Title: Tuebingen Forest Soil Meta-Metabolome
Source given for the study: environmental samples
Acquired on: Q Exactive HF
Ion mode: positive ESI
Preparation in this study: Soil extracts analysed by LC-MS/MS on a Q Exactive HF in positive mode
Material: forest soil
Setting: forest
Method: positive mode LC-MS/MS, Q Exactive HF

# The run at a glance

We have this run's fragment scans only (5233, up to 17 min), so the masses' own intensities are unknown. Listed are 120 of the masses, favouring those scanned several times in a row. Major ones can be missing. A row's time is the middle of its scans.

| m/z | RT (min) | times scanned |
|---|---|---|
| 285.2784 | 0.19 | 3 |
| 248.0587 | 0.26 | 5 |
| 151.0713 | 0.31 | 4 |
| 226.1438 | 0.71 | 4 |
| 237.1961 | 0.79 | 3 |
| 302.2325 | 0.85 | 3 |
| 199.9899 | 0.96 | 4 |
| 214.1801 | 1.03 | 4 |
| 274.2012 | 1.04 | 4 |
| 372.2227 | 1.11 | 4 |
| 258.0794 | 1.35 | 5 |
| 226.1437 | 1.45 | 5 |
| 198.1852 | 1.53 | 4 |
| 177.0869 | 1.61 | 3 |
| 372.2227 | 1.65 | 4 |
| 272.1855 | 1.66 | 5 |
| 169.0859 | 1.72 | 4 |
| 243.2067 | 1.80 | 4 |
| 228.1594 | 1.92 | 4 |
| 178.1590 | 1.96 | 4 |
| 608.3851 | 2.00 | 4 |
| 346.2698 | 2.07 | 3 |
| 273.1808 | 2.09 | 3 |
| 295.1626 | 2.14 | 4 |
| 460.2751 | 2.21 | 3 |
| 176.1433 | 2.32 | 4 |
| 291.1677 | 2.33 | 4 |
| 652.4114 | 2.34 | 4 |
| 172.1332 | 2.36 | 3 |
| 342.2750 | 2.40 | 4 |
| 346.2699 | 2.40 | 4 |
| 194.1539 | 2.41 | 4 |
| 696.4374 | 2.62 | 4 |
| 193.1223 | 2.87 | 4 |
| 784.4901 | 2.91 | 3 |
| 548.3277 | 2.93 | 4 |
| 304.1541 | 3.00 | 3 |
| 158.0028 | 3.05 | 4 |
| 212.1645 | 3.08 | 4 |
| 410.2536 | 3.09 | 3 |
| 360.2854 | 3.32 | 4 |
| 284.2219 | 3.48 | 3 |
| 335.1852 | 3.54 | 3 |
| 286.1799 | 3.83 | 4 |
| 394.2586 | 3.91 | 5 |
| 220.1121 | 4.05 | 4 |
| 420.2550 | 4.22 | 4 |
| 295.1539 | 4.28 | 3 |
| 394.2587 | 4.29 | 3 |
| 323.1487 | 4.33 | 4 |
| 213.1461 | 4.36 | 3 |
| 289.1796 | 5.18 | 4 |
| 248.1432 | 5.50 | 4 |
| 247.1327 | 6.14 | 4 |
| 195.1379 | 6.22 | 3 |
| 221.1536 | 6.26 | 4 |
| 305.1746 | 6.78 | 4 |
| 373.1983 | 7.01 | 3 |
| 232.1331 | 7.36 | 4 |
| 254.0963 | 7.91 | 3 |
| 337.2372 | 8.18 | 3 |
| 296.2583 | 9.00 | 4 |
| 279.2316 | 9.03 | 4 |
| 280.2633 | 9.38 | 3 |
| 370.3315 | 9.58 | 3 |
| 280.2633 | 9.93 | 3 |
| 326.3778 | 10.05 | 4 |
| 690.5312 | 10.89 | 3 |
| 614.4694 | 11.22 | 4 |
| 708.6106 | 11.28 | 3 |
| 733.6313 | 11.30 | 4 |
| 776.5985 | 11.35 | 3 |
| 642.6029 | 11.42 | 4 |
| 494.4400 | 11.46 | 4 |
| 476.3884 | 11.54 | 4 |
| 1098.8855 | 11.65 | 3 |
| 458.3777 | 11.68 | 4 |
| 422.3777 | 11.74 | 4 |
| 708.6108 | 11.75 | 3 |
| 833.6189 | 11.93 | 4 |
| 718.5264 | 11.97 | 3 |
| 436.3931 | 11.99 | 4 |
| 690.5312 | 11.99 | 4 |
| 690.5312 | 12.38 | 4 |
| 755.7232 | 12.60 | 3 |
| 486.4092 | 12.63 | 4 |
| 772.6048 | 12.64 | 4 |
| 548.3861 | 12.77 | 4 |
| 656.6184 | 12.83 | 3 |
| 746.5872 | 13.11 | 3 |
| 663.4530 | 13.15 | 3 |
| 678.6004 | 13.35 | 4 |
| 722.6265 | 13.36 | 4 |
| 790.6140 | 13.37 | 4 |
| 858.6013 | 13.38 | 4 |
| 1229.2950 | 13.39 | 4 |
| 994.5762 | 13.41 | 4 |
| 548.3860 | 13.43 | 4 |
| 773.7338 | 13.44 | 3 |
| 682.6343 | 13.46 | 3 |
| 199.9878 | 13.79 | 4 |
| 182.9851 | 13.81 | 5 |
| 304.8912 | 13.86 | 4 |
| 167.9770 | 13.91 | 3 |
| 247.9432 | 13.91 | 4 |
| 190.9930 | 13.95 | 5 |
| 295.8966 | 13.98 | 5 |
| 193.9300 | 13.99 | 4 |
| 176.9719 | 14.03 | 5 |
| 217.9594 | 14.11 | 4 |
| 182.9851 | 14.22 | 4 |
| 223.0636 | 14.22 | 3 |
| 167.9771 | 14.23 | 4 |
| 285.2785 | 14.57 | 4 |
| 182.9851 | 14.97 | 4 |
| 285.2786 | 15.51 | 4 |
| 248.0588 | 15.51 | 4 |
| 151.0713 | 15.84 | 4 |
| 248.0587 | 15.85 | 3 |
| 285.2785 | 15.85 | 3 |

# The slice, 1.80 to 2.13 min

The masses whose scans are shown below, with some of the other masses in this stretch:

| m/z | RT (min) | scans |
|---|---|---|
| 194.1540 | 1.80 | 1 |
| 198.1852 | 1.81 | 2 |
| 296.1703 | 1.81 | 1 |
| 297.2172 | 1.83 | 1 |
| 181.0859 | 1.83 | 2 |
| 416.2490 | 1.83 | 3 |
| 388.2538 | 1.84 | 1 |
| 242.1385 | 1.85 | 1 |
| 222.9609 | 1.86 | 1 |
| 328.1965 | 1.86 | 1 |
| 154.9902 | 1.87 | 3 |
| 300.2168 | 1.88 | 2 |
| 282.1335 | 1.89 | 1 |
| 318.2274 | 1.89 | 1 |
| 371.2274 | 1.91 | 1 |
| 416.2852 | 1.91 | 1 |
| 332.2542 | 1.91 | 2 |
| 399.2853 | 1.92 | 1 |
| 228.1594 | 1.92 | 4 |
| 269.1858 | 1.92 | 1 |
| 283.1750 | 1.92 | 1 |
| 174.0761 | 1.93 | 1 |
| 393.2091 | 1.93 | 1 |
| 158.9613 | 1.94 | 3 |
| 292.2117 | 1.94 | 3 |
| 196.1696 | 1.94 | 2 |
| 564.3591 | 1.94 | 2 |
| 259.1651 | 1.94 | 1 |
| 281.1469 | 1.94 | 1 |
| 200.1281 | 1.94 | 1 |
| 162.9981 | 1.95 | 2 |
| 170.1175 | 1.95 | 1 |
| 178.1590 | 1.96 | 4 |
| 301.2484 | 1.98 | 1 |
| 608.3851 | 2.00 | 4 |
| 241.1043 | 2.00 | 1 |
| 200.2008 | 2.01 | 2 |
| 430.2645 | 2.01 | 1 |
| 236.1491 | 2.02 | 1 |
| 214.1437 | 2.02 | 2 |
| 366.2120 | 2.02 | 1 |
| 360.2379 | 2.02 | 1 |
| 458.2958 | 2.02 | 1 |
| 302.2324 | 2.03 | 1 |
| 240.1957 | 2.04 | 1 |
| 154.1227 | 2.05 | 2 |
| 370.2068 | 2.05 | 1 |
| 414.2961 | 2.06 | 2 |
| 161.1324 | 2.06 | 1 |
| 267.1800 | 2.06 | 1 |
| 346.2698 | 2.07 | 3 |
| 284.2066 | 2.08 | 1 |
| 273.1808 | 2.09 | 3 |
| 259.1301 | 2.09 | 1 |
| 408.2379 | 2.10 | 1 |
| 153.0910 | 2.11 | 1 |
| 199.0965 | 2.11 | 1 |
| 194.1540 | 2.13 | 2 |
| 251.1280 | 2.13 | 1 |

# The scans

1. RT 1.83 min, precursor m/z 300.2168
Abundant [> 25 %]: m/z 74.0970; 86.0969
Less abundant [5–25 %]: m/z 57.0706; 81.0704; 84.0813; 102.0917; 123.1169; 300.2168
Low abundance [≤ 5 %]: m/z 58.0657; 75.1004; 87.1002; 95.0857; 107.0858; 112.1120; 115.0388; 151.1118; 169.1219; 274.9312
Composition C16H30NO4+; not identified further.
Peak assignments:
300.2168 C16H30NO4+ precursor
123.1169 C9H15+
102.0917 C5H12NO+
86.0969 C5H12N+
84.0813 C5H10N+
81.0704 C6H9+
74.0970 C4H12N+
57.0706 C4H9+

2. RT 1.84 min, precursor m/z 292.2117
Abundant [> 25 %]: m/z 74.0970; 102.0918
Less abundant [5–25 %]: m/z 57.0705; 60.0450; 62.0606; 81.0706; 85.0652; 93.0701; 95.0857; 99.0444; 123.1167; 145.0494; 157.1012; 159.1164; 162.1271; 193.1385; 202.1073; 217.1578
Best ion formula, uncertain: C14H30NO5+.
Peak assignments:
162.1271 C11H16N+
157.1012 C12H13+
145.0494 C6H9O4+
123.1167 C9H15+
99.0444 C5H7O2+
95.0857 C7H11+
93.0701 C7H9+
85.0652 C5H9O+
81.0706 C6H9+
57.0705 C4H9+

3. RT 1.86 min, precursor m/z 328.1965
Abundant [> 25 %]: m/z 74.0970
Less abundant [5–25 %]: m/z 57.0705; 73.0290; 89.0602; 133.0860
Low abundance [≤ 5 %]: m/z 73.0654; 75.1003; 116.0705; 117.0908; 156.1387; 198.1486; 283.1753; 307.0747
Best ion formula, uncertain: C13H30NO8+.
Peak assignments:
89.0602 C4H9O2+
74.0970 C4H12N+
73.0654 C4H9O+
73.0290 C3H5O2+
57.0705 C4H9+

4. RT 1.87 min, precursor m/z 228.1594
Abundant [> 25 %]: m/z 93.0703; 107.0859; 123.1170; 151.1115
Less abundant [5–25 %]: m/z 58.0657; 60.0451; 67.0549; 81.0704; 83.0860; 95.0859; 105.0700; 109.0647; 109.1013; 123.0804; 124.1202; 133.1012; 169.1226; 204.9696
C12H22NO3+; most likely C12H18O3 as [M+NH4]+. No structure assigned.
Peak assignments:
169.1226 C10H17O2+ (loss of C2H5NO)
151.1115 C10H15O+ (loss of C2H7NO2)
123.1170 C9H15+
123.0804 C8H11O+
109.1013 C8H13+
109.0647 C7H9O+
107.0859 C8H11+
105.0700 C8H9+
95.0859 C7H11+
93.0703 C7H9+
83.0860 C6H11+
81.0704 C6H9+
67.0549 C5H7+

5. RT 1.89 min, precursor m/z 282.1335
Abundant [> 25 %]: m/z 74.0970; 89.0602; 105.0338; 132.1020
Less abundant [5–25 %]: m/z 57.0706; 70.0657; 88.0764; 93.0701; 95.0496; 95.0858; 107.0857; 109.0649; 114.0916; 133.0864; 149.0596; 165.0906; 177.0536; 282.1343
Composition C14H20NO5+; not identified further.
Peak assignments:
282.1343 C14H20NO5+ precursor
165.0906 C10H13O2+
149.0596 C9H9O2+
132.1020 C6H14NO2+
114.0916 C6H12NO+
109.0649 C7H9O+
107.0857 C8H11+
105.0338 C7H5O+
95.0858 C7H11+
95.0496 C6H7O+
93.0701 C7H9+
89.0602 C4H9O2+
88.0764 C4H10NO+
74.0970 C4H12N+
70.0657 C4H8N+
57.0706 C4H9+

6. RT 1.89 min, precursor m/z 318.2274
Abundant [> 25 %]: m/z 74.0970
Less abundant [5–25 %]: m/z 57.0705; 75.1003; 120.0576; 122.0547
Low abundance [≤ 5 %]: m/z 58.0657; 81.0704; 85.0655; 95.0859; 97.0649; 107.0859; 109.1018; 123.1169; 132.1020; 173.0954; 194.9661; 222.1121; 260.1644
Best ion formula, uncertain: C16H32NO5+. A better scan would help confirm this.
Peak assignments:
123.1169 C9H15+
120.0576 C8H8O+•
74.0970 C4H12N+
57.0705 C4H9+

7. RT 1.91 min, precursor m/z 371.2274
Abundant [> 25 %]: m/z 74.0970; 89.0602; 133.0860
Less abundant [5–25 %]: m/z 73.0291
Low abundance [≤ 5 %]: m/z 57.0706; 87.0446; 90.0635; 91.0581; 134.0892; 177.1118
Likely Octaethylene glycol, OCCOCCOCCOCCOCCOCCOCCOCCO (C16H34O9, [M+H]+).
Peak assignments:
89.0602 C4H9O2+ from *CCOCCO
87.0446 C4H7O2+
73.0291 C3H5O2+
Chance of each structure for C16H34O9 [M+H]+:
76% Octaethylene glycol, OCCOCCOCCOCCOCCOCCOCCOCCO
24% something else

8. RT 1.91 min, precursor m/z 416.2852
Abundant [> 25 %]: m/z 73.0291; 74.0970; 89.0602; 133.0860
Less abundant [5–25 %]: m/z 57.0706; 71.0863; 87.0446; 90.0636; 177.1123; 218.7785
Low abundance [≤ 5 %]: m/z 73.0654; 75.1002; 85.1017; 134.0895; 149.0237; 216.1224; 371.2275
Best ion formula, uncertain: C18H42NO9+.
Peak assignments:
177.1123 C8H17O4+
149.0237 C8H5O3+
89.0602 C4H9O2+
87.0446 C4H7O2+
73.0291 C3H5O2+
71.0863 C5H11+
57.0706 C4H9+

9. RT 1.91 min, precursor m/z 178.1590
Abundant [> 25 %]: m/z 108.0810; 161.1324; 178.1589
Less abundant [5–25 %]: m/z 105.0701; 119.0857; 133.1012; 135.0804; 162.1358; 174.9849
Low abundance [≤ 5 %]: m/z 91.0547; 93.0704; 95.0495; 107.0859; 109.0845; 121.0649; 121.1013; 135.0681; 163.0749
Composition C12H20N+; not identified further.
Peak assignments:
178.1589 C12H20N+ precursor
161.1324 C12H17+ (loss of NH3)
119.0857 C9H11+ (loss of C3H9N)
108.0810 C7H10N+ (loss of C5H10)
107.0859 C8H11+ (loss of C4H9N)
105.0701 C8H9+ (loss of C4H11N)
93.0704 C7H9+ (loss of C5H11N)
91.0547 C7H7+ (loss of C5H13N)
Chance of each structure for C12H19N [M+H]+:
23% CC1(C)C2CC=C(C3(N)CC3)C1C2
77% something else

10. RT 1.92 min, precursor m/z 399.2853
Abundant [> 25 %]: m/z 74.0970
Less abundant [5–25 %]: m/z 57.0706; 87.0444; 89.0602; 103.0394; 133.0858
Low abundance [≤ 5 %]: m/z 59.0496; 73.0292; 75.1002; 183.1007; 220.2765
Tentative formulas, best first: C21H39N2O5+ 0.88. If right, neutral C21H38N2O5, [M+H]+. If C21H39N2O5+: fragments: 103.0394 C4H7O3+, 87.0444 C4H7O2+, 74.0970 C4H12N+, 73.0292 C3H5O2+, 57.0706 C4H9+.

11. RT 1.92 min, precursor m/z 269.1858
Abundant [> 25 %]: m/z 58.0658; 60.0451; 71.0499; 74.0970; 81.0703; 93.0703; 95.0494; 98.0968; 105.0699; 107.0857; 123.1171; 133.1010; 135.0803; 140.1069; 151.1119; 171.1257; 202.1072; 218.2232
Composition C14H25N2O3+; not identified further. This ion alone may not settle the call.
Peak assignments:
151.1119 C10H15O+
140.1069 C8H14NO+
135.0803 C9H11O+
123.1171 C9H15+
107.0857 C8H11+
105.0699 C8H9+
98.0968 C6H12N+
95.0494 C6H7O+
93.0703 C7H9+
81.0703 C6H9+
74.0970 C4H12N+
71.0499 C4H7O+
60.0451 C2H6NO+
58.0658 C3H8N+

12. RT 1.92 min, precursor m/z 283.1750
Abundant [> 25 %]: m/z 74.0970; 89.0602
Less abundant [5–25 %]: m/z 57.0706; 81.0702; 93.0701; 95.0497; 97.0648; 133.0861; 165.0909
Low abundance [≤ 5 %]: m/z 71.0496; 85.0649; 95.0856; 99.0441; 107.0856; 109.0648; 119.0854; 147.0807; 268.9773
Best ion formula, uncertain: C12H27O7+. Much of the strong signal is not assigned to this ion.

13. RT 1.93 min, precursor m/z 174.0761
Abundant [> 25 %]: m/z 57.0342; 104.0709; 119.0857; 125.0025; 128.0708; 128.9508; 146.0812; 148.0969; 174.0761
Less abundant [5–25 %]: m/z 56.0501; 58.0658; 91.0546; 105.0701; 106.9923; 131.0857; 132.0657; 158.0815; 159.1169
Composition C7H12NO4+; not identified further.

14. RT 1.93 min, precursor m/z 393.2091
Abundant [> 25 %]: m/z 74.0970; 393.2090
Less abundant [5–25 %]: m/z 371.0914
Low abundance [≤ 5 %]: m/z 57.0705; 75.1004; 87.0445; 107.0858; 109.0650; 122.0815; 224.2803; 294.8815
Appears at about the same time as scan 7, and together they fit one molecule, C16H34O9, as [M+H]+ there and [M+Na]+ here. That would make the ion C16H34NaO9+.

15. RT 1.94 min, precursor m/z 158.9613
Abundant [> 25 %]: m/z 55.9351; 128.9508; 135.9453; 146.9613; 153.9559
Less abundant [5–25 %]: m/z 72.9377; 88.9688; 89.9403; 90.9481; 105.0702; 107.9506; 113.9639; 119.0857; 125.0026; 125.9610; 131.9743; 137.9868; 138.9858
Reads as salt cluster ion.

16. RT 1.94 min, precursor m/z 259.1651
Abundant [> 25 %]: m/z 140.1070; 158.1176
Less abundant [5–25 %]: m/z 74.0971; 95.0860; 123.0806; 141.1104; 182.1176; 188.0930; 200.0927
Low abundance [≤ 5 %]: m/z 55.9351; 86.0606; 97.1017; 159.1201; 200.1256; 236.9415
Composition C12H23N2O4+; not identified further.
Peak assignments:
200.0927 C9H14NO4+ (loss of C3H9N)
182.1176 C10H16NO2+ (loss of C2H7NO2)
158.1176 C8H16NO2+
140.1070 C8H14NO+
123.0806 C8H11O+
97.1017 C7H13+
95.0860 C7H11+
74.0971 C4H12N+

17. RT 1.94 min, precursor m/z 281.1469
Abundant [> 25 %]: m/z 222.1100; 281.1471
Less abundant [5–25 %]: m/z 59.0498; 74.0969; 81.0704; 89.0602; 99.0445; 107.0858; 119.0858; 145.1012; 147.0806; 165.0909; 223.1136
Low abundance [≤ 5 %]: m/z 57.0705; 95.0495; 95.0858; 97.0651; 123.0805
Best ion formula, uncertain: C12H22N2NaO4+. A better scan would help confirm this.
Peak assignments:
281.1471 C12H22N2NaO4+ precursor
222.1100 C10H17NNaO3+ (loss of C2H5NO)
165.0909 C10H13O2+
147.0806 C10H11O+
123.0805 C8H11O+
119.0858 C9H11+
107.0858 C8H11+
99.0445 C5H7O2+
97.0651 C6H9O+
95.0858 C7H11+
95.0495 C6H7O+
89.0602 C4H9O2+
81.0704 C6H9+
74.0969 C4H12N+
59.0498 C3H7O+
57.0705 C4H9+
Chance of each structure for C12H22N2O4 [M+Na]+:
13% Lorbamate, CCCC(C)(COC(N)=O)COC(=O)NC1CC1
87% something else

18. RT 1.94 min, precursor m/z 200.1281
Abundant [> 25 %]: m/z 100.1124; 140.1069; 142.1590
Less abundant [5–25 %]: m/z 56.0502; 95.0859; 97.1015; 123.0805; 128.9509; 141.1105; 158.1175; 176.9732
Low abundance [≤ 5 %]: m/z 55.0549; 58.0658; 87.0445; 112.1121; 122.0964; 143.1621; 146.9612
C10H18NO3+; most likely C10H17NO3 as [M+H]+. No structure assigned.
Peak assignments:
158.1175 C8H16NO2+ (loss of C2H2O)
140.1069 C8H14NO+ (loss of C2H4O2)
123.0805 C8H11O+ (loss of C2H7NO2)
100.1124 C6H14N+
97.1015 C7H13+
95.0859 C7H11+
87.0445 C4H7O2+
58.0658 C3H8N+
56.0502 C3H6N+
55.0549 C4H7+

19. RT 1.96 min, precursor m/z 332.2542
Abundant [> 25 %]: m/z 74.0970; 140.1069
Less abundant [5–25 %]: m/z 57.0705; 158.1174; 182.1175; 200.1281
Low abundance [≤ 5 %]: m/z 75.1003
Tentative formulas, best first: C16H34N3O4+ 0.83. If right, neutral C16H33N3O4, [M+H]+. If C16H34N3O4+: fragments: 200.1281 C10H18NO3+, 182.1175 C10H16NO2+, 158.1174 C8H16NO2+, 140.1069 C8H14NO+, 74.0970 C4H12N+, 57.0705 C4H9+.

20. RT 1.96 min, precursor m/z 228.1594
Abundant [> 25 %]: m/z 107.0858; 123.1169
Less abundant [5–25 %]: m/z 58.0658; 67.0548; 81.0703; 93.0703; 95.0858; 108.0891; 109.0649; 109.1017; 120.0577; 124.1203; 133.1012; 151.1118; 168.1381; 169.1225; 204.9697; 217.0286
C12H22NO3+; most likely C12H18O3 as [M+NH4]+. No structure assigned.
Peak assignments:
169.1225 C10H17O2+ (loss of C2H5NO)
168.1381 C10H18NO+ (loss of C2H4O2)
151.1118 C10H15O+ (loss of C2H7NO2)
123.1169 C9H15+
109.1017 C8H13+
109.0649 C7H9O+
107.0858 C8H11+
95.0858 C7H11+
93.0703 C7H9+
81.0703 C6H9+
67.0548 C5H7+

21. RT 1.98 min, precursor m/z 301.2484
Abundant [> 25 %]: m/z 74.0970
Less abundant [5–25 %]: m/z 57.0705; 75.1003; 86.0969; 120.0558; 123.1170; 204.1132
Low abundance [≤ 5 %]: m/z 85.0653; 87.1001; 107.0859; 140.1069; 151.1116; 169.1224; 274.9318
Best ion formula, uncertain: C16H33N2O3+. The call may need more than this one scan.
Peak assignments:
169.1224 C10H17O2+
123.1170 C9H15+
107.0859 C8H11+
86.0969 C5H12N+
74.0970 C4H12N+
57.0705 C4H9+

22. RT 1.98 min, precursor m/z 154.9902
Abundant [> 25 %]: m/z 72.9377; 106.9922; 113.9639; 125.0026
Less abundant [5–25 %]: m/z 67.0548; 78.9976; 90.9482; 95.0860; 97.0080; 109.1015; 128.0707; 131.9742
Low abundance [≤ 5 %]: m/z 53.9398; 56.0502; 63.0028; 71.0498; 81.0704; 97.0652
Reads as iron adduct ion (FeC4H7N2O+). A better scan would help confirm this.

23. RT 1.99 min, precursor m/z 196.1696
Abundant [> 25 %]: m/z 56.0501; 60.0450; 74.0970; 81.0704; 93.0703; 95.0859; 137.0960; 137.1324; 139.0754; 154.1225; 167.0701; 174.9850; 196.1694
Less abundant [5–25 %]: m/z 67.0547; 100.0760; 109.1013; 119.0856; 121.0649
Composition C12H22NO+; not identified further.
Peak assignments:
196.1694 C12H22NO+ precursor
154.1225 C9H16NO+ (loss of C3H6)
137.1324 C10H17+ (loss of C2H5NO)
137.0960 C9H13O+ (loss of C3H9N)
119.0856 C9H11+
109.1013 C8H13+ (loss of C4H9NO)
100.0760 C5H10NO+ (loss of C7H12)
95.0859 C7H11+
93.0703 C7H9+
81.0704 C6H9+
74.0970 C4H12N+
67.0547 C5H7+
60.0450 C2H6NO+
56.0501 C3H6N+

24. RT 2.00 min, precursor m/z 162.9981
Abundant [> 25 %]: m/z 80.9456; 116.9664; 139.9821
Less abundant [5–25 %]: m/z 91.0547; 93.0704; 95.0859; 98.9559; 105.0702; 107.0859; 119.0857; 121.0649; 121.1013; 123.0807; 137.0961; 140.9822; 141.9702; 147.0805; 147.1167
Reads as inorganic or metal-containing ion. A better scan would help confirm this.

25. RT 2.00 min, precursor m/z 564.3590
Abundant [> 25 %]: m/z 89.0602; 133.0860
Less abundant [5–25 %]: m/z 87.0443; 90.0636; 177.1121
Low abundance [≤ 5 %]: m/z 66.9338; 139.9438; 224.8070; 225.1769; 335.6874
[M+NH4]+ of C24H50O13: dodecaethylene glycol, OCCOCCOCCOCCOCCOCCOCCOCCOCCOCCOCCOCCO, or an isomer much like it.
Peak assignments:
177.1121 C8H17O4+
89.0602 C4H9O2+
87.0443 C4H7O2+
Chance of each structure for C24H50O13 [M+NH4]+:
48% dodecaethylene glycol, OCCOCCOCCOCCOCCOCCOCCOCCOCCOCCOCCOCCO
52% something else

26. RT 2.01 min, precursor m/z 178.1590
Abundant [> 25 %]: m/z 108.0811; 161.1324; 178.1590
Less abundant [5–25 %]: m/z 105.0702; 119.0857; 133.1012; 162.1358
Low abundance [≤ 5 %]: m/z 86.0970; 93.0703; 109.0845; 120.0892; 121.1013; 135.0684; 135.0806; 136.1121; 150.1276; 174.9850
Composition C12H20N+; not identified further.
Peak assignments:
178.1590 C12H20N+ precursor
161.1324 C12H17+ (loss of NH3)
119.0857 C9H11+ (loss of C3H9N)
108.0811 C7H10N+ (loss of C5H10)
105.0702 C8H9+ (loss of C4H11N)

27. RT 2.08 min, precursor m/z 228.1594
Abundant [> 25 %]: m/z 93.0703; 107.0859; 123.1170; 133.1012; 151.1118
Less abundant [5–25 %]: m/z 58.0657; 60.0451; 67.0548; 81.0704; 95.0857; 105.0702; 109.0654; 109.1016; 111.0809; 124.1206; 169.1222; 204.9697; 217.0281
C12H22NO3+; most likely C12H18O3 as [M+NH4]+. No structure assigned.
Peak assignments:
169.1222 C10H17O2+ (loss of C2H5NO)
151.1118 C10H15O+ (loss of C2H7NO2)
123.1170 C9H15+
111.0809 C7H11O+
109.1016 C8H13+
109.0654 C7H9O+
107.0859 C8H11+
105.0702 C8H9+
95.0857 C7H11+
93.0703 C7H9+
81.0704 C6H9+
67.0548 C5H7+

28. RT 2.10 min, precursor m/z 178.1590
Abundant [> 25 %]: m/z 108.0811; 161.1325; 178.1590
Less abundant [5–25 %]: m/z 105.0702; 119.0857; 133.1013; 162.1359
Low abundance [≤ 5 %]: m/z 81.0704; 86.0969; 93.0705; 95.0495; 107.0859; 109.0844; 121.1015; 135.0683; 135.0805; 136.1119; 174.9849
Composition C12H20N+; not identified further.
Peak assignments:
178.1590 C12H20N+ precursor
161.1325 C12H17+ (loss of NH3)
119.0857 C9H11+ (loss of C3H9N)
108.0811 C7H10N+ (loss of C5H10)
105.0702 C8H9+ (loss of C4H11N)

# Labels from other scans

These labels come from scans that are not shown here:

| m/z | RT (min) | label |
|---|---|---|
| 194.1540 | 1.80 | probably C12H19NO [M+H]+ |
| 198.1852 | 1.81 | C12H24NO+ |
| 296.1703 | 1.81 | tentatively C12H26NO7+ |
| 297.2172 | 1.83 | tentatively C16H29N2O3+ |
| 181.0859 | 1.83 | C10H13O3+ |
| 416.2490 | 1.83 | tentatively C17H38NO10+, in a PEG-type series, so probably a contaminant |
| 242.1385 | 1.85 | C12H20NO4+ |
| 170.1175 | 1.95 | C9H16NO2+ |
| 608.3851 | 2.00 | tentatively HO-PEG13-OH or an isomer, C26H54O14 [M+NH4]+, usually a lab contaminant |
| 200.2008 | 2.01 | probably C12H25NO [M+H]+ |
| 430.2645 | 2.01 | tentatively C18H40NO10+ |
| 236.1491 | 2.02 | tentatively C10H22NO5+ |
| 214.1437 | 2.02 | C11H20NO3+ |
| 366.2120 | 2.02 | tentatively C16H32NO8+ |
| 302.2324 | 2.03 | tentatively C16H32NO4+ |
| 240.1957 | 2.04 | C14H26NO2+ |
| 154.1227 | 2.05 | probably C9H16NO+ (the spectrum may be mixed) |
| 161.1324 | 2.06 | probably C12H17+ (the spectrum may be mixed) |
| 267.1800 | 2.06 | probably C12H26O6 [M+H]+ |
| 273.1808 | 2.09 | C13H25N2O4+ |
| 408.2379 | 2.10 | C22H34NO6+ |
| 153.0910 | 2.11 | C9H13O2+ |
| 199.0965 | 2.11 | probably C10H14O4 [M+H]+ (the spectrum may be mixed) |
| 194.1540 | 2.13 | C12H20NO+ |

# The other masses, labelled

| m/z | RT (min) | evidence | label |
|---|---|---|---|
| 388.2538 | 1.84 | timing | probably [M+NH4]+ of the molecule that gives 371.2274 (likely Octaethylene glycol), usually a lab contaminant |
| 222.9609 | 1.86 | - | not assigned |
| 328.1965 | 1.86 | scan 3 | tentatively C13H30NO8+ |
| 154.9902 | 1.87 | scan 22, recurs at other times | probably an iron adduct ion (perhaps background, or a peak's tail) |
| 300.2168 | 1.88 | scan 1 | C16H30NO4+ |
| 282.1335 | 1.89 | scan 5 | C14H20NO5+ |
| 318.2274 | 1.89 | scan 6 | tentatively C16H32NO5+ |
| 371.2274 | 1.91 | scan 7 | likely Octaethylene glycol, C16H34O9 [M+H]+, usually a lab contaminant |
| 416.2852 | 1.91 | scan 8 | tentatively C18H42NO9+ |
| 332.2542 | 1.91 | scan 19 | not assigned |
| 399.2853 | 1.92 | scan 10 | not assigned |
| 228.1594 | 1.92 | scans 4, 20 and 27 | probably C12H18O3 [M+NH4]+ |
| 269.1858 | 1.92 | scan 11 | probably C14H25N2O3+ |
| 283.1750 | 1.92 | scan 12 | tentatively C12H27O7+ (the spectrum may be mixed) |
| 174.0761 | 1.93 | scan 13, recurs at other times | probably C7H12NO4+ (perhaps background, or a peak's tail) |
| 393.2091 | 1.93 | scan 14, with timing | probably [M+Na]+ of the molecule that gives 371.2274 (likely Octaethylene glycol), usually a lab contaminant |
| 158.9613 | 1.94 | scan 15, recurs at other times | probably a salt cluster ion (perhaps background, or a peak's tail) |
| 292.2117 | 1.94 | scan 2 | tentatively C14H30NO5+ |
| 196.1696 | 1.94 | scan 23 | C12H22NO+ |
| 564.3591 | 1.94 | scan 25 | dodecaethylene glycol or an isomer, C24H50O13 [M+NH4]+, usually a lab contaminant |
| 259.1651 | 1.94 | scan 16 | C12H23N2O4+ |
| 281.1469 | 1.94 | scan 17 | tentatively C12H22N2NaO4+ |
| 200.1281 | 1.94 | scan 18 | probably C10H17NO3 [M+H]+ |
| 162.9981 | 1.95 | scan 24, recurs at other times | probably an inorganic or metal-containing ion (perhaps background, or a peak's tail) |
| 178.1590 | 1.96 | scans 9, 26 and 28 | C12H20N+ |
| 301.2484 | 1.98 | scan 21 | tentatively C16H33N2O3+ |
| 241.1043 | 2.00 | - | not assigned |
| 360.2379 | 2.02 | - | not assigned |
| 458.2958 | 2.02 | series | likely a PEG-type polymer or detergent, one of a series with steps of C2H4O |
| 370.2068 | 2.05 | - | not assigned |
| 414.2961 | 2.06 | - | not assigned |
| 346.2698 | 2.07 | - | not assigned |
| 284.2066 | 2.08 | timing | probably [M+NH4]+ of the molecule that gives 267.1800 (C12H26O6) |
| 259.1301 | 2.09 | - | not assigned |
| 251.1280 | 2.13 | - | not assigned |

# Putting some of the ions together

- At 1.91 min, 3 masses probably come from one molecule, likely Octaethylene glycol (C16H34O9), usually a lab contaminant: 371.2274 [M+H]+, 393.2091 [M+Na]+ and 388.2538 [M+NH4]+.
- At 2.06 min, 2 masses probably come from one molecule, C12H26O6: 267.1800 [M+H]+ and 284.2066 [M+NH4]+.